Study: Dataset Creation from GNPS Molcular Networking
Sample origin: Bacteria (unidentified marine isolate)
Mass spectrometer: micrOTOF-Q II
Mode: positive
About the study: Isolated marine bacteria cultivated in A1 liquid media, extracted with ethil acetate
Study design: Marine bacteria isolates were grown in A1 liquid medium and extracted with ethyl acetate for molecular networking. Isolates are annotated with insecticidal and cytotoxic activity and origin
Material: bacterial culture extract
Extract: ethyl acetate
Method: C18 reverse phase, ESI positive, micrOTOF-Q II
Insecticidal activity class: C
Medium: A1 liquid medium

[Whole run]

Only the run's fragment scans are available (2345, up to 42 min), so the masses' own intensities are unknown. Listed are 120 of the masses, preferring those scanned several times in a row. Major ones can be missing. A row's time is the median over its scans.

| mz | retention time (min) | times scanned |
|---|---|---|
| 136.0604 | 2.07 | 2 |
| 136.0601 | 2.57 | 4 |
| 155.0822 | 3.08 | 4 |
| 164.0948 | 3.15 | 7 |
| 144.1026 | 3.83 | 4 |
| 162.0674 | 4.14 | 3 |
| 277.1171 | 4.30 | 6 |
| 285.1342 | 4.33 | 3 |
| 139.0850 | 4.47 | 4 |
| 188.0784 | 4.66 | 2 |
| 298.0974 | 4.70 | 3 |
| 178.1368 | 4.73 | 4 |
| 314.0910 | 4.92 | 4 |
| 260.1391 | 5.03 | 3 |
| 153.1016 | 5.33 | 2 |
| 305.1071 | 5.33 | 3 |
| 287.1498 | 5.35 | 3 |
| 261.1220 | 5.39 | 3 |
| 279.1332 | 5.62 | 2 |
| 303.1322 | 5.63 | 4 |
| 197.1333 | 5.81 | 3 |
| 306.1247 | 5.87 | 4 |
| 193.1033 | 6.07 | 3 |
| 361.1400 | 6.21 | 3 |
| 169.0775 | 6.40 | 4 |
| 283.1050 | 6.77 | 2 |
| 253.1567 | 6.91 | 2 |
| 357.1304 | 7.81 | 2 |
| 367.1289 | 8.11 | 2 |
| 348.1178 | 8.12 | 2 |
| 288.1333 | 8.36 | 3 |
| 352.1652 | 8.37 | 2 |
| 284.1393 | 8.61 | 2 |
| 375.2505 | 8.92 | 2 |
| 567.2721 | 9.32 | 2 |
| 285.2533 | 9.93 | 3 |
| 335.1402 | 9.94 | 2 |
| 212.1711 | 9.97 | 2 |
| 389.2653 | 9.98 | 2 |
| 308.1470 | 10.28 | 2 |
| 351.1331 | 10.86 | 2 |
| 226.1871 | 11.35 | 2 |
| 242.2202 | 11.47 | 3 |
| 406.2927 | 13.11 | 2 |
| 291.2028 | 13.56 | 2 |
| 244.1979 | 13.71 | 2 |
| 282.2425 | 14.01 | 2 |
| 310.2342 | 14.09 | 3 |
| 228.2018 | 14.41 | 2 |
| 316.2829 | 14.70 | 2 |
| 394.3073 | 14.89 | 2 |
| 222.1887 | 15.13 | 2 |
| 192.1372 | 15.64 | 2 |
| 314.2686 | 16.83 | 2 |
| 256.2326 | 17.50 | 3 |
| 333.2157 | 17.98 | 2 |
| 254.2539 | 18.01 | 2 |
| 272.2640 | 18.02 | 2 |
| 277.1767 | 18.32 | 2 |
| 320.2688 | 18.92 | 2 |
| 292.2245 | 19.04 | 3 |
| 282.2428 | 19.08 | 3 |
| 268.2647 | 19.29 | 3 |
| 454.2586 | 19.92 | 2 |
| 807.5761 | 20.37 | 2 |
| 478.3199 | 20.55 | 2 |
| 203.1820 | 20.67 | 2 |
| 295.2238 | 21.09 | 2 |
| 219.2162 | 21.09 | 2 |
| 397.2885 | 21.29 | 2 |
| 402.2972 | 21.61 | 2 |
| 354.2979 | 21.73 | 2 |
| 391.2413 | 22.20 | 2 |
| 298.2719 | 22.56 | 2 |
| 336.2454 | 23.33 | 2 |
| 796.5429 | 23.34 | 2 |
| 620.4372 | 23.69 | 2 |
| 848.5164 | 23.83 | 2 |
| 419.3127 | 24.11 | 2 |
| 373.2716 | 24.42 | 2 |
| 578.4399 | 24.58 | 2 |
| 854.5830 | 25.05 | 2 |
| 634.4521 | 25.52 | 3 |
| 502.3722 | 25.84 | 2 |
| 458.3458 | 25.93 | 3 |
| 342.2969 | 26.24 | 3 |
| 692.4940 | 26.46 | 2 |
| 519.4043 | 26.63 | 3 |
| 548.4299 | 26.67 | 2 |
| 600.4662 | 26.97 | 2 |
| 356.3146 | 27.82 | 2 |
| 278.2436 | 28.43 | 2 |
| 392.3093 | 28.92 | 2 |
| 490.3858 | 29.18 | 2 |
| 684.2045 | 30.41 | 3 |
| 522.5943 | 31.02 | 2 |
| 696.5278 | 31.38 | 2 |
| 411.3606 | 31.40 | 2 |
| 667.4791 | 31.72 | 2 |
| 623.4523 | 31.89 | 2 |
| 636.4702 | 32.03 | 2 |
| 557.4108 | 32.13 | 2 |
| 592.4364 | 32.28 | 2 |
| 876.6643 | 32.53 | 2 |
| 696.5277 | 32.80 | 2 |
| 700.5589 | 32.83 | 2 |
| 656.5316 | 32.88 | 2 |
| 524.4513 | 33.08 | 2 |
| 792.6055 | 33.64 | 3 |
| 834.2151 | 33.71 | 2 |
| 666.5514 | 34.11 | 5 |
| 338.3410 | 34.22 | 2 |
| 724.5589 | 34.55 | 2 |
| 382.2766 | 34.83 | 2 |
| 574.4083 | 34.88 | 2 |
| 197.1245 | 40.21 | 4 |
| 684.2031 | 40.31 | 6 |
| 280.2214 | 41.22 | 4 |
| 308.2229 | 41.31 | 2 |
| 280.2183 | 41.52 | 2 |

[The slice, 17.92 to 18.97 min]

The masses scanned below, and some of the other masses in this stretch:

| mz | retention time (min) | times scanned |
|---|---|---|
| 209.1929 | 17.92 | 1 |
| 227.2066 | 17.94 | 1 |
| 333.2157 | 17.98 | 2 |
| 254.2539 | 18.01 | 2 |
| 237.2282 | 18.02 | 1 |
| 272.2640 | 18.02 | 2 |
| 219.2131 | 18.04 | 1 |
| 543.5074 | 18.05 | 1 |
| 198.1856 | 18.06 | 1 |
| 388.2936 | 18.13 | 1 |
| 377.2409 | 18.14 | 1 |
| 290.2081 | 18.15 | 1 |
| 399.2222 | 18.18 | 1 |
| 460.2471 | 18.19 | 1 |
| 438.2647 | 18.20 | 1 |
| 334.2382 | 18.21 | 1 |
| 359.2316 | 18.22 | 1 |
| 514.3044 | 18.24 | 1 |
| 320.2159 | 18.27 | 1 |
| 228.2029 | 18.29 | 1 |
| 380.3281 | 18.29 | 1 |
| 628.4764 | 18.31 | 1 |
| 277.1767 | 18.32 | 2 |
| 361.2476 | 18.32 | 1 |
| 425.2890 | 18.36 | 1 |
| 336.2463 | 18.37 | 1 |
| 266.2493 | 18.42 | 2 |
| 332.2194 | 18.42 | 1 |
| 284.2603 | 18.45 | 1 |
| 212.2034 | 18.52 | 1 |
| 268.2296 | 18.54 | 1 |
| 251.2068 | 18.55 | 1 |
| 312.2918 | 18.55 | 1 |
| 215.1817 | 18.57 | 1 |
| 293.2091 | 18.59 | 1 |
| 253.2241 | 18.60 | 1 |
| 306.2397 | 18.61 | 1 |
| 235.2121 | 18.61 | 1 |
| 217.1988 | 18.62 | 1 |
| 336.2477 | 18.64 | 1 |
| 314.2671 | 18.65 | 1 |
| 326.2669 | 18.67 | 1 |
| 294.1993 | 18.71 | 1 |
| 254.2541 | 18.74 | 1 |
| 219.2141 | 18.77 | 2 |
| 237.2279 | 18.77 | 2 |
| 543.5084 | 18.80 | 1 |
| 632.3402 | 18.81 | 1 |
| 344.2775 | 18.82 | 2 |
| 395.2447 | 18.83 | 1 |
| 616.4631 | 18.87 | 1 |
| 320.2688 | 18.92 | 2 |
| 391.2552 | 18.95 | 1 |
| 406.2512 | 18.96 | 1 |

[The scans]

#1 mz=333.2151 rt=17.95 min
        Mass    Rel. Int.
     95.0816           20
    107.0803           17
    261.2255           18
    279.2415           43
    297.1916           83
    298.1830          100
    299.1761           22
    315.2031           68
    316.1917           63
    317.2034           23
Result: Losses from the precursor: H2O to 315.2031, 2 H2O to 297.1916. No confident formula. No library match.

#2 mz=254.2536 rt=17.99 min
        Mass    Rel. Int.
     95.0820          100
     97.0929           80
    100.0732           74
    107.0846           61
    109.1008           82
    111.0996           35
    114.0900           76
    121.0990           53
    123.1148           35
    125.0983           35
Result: No confident formula. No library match.

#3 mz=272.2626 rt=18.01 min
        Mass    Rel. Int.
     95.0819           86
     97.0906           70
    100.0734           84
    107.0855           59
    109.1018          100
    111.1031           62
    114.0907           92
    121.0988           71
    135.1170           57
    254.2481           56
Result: No confident formula. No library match.

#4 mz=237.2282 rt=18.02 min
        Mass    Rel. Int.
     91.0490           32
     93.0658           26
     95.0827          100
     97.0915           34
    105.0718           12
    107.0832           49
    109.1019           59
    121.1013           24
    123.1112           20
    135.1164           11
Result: No confident formula. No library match.

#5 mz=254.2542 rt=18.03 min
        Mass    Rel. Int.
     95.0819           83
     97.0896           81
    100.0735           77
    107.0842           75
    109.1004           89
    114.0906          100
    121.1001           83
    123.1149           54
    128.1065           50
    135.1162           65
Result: No confident formula. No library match.

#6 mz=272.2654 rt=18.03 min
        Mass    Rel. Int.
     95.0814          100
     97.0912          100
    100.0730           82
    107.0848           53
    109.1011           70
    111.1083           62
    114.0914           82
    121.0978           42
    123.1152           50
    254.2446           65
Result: No confident formula. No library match.

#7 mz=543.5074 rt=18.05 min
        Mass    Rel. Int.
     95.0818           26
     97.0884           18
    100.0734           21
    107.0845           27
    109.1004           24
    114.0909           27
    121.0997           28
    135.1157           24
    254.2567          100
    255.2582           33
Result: No confident formula. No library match.

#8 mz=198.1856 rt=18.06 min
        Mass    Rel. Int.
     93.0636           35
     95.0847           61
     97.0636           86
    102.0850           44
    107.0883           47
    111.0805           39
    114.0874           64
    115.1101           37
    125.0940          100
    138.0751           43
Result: Likely formula C12H23NO ([M+H]+, ion C12H24NO+). Some main peaks are unassigned, so the spectrum may be mixed.

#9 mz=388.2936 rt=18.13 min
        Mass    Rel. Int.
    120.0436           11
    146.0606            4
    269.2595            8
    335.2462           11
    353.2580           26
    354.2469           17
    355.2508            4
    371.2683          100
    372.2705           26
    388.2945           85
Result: Losses from the precursor: NH3 to 371.2683. Tentative formulas, best first: C23H38N3O2+ 0.79; C21H39N3NaO2+ 0.16. The first would be C23H37N3O2 as [M+H]+. If C23H38N3O2+: assigned ions: 371.2683 C23H35N2O2+, 353.2580 C23H33N2O+, 335.2462 C23H31N2+, 269.2595 C16H33N2O+, 146.0606 C9H8NO+, 120.0436 C7H6NO+. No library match.

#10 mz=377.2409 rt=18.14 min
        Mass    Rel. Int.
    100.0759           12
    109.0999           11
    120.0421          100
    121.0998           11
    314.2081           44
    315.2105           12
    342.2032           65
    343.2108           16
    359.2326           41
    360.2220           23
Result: Losses from the precursor: H2O + NH3 to 342.2032. Tentative formulas, best first: C21H33N2O4+ 0.29. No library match.

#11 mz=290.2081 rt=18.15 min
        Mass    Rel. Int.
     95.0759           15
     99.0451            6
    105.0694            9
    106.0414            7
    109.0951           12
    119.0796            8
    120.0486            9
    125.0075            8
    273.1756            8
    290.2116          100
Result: By mass alone: 119.0796 C4H11N2O2+, 99.0451 C5H7O2+. No confident formula. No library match.

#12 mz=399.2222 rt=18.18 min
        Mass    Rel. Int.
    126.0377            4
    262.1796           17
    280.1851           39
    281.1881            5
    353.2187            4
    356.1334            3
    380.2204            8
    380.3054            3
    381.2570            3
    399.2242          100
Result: Tentative formulas, best first: C18H31N4O6+ 0.23. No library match.

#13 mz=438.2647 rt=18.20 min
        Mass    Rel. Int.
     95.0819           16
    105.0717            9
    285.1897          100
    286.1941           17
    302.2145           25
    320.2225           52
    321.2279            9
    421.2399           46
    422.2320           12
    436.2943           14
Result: Formula C22H41NO4S ([M+Na]+), rings plus double bonds: 3. No structure assigned.
Peak formulas, by exact mass: 422.2320 = C21H37NNaO4S+; 421.2399 = C22H38NaO4S+; 302.2145 = C16H32NO2S+; 105.0717 = C5H13S+

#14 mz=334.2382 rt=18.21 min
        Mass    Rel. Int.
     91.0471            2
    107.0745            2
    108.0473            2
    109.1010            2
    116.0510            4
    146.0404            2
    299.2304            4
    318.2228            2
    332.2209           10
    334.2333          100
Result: Best ion formula, uncertain: C20H32NO3+.

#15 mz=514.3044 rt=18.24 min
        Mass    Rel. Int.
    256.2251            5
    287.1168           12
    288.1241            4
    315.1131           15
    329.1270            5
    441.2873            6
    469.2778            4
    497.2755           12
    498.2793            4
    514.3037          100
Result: Losses from the precursor: NH3 to 497.2755, CH3NO to 469.2778. No confident formula. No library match.

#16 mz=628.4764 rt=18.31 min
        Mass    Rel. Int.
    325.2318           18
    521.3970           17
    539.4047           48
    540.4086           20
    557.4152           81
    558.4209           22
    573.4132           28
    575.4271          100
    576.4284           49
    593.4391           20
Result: Best ion formula, uncertain: C35H66NO8+.
Peak formulas, by exact mass: 593.4391 = C35H61O7+; 575.4271 = C35H59O6+; 557.4152 = C35H57O5+; 539.4047 = C35H55O4+; 521.3970 = C28H57O8+

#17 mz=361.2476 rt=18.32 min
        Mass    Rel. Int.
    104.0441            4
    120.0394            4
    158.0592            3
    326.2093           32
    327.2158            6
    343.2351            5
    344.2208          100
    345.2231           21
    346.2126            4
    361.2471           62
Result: Best ion formula, uncertain: C21H33N2O3+.
Peak formulas, by exact mass: 361.2471 = precursor; 344.2208 = C21H30NO3+; 343.2351 = C21H31N2O2+; 326.2093 = C21H28NO2+

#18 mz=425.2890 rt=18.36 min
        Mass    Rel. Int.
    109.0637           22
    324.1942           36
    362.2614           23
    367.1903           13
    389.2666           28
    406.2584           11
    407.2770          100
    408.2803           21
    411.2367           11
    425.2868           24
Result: Losses from the precursor: H2O to 407.2770, 2 H2O to 389.2666. Tentative formulas, best first: C25H37N4O2+ 0.17. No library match.

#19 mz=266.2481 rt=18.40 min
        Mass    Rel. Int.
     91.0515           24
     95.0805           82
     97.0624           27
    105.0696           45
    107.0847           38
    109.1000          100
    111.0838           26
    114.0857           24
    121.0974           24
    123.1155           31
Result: Ion formula C17H32NO+; adduct and structure open. Some main peaks are unassigned, so the spectrum may be mixed.

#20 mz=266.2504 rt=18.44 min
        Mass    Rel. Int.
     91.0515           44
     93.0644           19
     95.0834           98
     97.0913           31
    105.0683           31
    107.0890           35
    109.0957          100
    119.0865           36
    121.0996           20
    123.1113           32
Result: Ion formula C17H32NO+; adduct and structure open. A better scan would help confirm this. Some main peaks are unassigned, so the spectrum may be mixed.

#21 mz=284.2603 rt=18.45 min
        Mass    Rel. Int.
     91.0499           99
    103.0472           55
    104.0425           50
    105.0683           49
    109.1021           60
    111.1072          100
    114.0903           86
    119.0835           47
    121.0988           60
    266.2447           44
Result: Best ion formula, uncertain: C17H34NO2+. Some main peaks are unassigned, so the spectrum may be mixed.

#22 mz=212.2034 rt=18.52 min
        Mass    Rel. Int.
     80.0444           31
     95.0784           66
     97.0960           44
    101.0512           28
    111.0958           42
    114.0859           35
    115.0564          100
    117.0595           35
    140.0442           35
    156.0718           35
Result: No confident formula. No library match.

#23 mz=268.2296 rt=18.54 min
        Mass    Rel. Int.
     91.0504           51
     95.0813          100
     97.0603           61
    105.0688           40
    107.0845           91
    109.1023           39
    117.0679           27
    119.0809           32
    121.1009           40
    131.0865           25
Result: By mass alone: 109.1023 C8H13+. No confident formula. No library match.

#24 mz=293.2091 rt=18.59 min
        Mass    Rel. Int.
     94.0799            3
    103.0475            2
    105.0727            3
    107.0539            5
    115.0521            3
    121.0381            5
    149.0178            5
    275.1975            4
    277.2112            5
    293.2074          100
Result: Losses from the precursor: H2O to 275.1975. No confident formula. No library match.

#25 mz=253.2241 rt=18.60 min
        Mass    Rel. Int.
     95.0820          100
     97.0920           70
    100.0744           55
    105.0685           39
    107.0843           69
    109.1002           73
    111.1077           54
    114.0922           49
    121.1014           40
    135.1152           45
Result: No confident formula. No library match.

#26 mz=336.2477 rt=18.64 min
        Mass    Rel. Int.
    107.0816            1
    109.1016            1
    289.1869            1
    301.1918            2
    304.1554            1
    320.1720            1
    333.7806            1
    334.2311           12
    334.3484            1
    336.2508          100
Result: Ion formula C18H35NNaO3+; adduct and structure open. This ion alone may not settle the call.

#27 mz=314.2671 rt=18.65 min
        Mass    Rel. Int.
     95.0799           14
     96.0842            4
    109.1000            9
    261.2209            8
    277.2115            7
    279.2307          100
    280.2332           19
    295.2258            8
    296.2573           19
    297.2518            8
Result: Likely formula C18H35NO3 ([M+H]+, ion C18H36NO3+).
Peak formulas, by exact mass: 296.2573 = C18H34NO2+; 279.2307 = C18H31O2+; 261.2209 = C18H29O+; 109.1000 = C8H13+

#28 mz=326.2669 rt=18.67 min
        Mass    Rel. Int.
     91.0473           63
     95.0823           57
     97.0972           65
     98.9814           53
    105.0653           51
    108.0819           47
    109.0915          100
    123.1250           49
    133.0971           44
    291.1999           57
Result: By mass alone: 108.0819 C7H10N+. No confident formula. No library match.

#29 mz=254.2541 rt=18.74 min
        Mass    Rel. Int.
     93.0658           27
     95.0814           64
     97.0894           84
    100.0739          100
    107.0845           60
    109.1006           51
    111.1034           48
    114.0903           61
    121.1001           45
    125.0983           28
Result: No confident formula. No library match.

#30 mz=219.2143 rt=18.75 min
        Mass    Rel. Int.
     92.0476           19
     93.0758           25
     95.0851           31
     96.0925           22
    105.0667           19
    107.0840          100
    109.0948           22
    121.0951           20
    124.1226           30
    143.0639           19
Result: No confident formula. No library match.

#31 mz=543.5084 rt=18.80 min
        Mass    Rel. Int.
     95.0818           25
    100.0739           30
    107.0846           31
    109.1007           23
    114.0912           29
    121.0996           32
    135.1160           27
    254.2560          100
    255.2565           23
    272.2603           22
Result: No confident formula. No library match.

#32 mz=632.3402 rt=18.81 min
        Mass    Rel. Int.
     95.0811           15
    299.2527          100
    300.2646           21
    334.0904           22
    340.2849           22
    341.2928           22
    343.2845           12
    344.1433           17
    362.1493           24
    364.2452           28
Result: Tentative formulas, best first: C29H50N3O12+ 0.09. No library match.

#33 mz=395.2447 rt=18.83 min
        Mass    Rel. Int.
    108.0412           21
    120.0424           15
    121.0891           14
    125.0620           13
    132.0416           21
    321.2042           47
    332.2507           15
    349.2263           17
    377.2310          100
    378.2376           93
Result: Losses from the precursor: H2O to 377.2310. No confident formula. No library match.

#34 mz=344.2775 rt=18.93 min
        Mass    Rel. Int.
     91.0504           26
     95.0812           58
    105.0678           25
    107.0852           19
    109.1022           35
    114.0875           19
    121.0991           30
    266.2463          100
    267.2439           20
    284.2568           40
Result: Best ion formula, uncertain: C19H38NO4+.
Peak formulas, by exact mass: 284.2568 = C17H34NO2+; 266.2463 = C17H32NO+; 121.0991 = C9H13+; 109.1022 = C8H13+; 107.0852 = C8H11+; 105.0678 = C8H9+

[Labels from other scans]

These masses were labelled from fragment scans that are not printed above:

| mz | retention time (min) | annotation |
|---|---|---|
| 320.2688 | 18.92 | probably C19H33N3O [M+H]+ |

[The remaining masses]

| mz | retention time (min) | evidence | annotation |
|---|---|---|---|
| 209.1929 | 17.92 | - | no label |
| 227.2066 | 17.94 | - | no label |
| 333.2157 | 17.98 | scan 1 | no label |
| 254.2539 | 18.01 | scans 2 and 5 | no label |
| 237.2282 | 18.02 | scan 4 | no label |
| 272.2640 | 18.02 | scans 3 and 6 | no label |
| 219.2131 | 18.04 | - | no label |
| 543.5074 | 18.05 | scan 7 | no label |
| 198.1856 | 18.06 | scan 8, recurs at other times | probably C12H23NO [M+H]+ (the spectrum may be mixed) (perhaps background, or a peak's tail) |
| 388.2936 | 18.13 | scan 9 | no label |
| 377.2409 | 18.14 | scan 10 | no label |
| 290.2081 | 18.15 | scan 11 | no label |
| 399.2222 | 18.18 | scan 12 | no label |
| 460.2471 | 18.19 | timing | probably [M+2Na-H]+ of the molecule that gives 438.2647 (C22H41NO4S) |
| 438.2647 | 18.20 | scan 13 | probably C22H41NO4S [M+Na]+ |
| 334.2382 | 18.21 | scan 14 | tentatively C20H32NO3+ |
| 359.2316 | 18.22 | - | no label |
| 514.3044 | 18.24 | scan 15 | no label |
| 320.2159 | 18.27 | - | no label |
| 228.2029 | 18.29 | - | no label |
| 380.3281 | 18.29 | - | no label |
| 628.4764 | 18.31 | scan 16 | tentatively C35H66NO8+ |
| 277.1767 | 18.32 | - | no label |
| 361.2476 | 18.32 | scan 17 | tentatively C21H33N2O3+ |
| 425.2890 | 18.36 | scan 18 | no label |
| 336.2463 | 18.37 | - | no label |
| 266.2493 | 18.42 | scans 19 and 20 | probably C17H32NO+ (the spectrum may be mixed) |
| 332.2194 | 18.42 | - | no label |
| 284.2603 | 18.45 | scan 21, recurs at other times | tentatively C17H34NO2+ (the spectrum may be mixed) (perhaps background, or a peak's tail) |
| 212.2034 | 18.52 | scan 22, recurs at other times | no label (perhaps background, or a peak's tail) |
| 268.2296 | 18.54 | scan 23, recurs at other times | no label (perhaps background, or a peak's tail) |
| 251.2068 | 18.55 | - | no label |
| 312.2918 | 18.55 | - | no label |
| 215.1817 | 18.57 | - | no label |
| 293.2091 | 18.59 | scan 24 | no label |
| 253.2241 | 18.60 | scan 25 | no label |
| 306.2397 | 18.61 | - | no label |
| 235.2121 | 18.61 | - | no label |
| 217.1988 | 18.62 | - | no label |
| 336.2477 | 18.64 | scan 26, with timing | probably [M+Na]+ of the molecule that gives 314.2671 (C18H35NO3) |
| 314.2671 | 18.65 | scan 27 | probably C18H35NO3 [M+H]+ |
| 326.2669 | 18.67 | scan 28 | no label |
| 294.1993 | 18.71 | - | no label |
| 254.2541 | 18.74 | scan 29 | no label |
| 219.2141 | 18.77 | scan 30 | no label |
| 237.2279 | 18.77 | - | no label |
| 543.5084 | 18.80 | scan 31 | no label |
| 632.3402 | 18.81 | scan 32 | no label |
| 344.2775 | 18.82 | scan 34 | tentatively C19H38NO4+ |
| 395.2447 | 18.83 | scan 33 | no label |
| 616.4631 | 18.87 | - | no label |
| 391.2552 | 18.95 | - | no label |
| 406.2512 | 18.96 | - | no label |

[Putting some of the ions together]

- At 18.20 min, 2 masses probably come from one molecule, C22H41NO4S: 438.2647 [M+Na]+ and 460.2471 [M+2Na-H]+.
- At 18.65 min, 2 masses probably come from one molecule, C18H35NO3: 314.2671 [M+H]+ and 336.2477 [M+Na]+.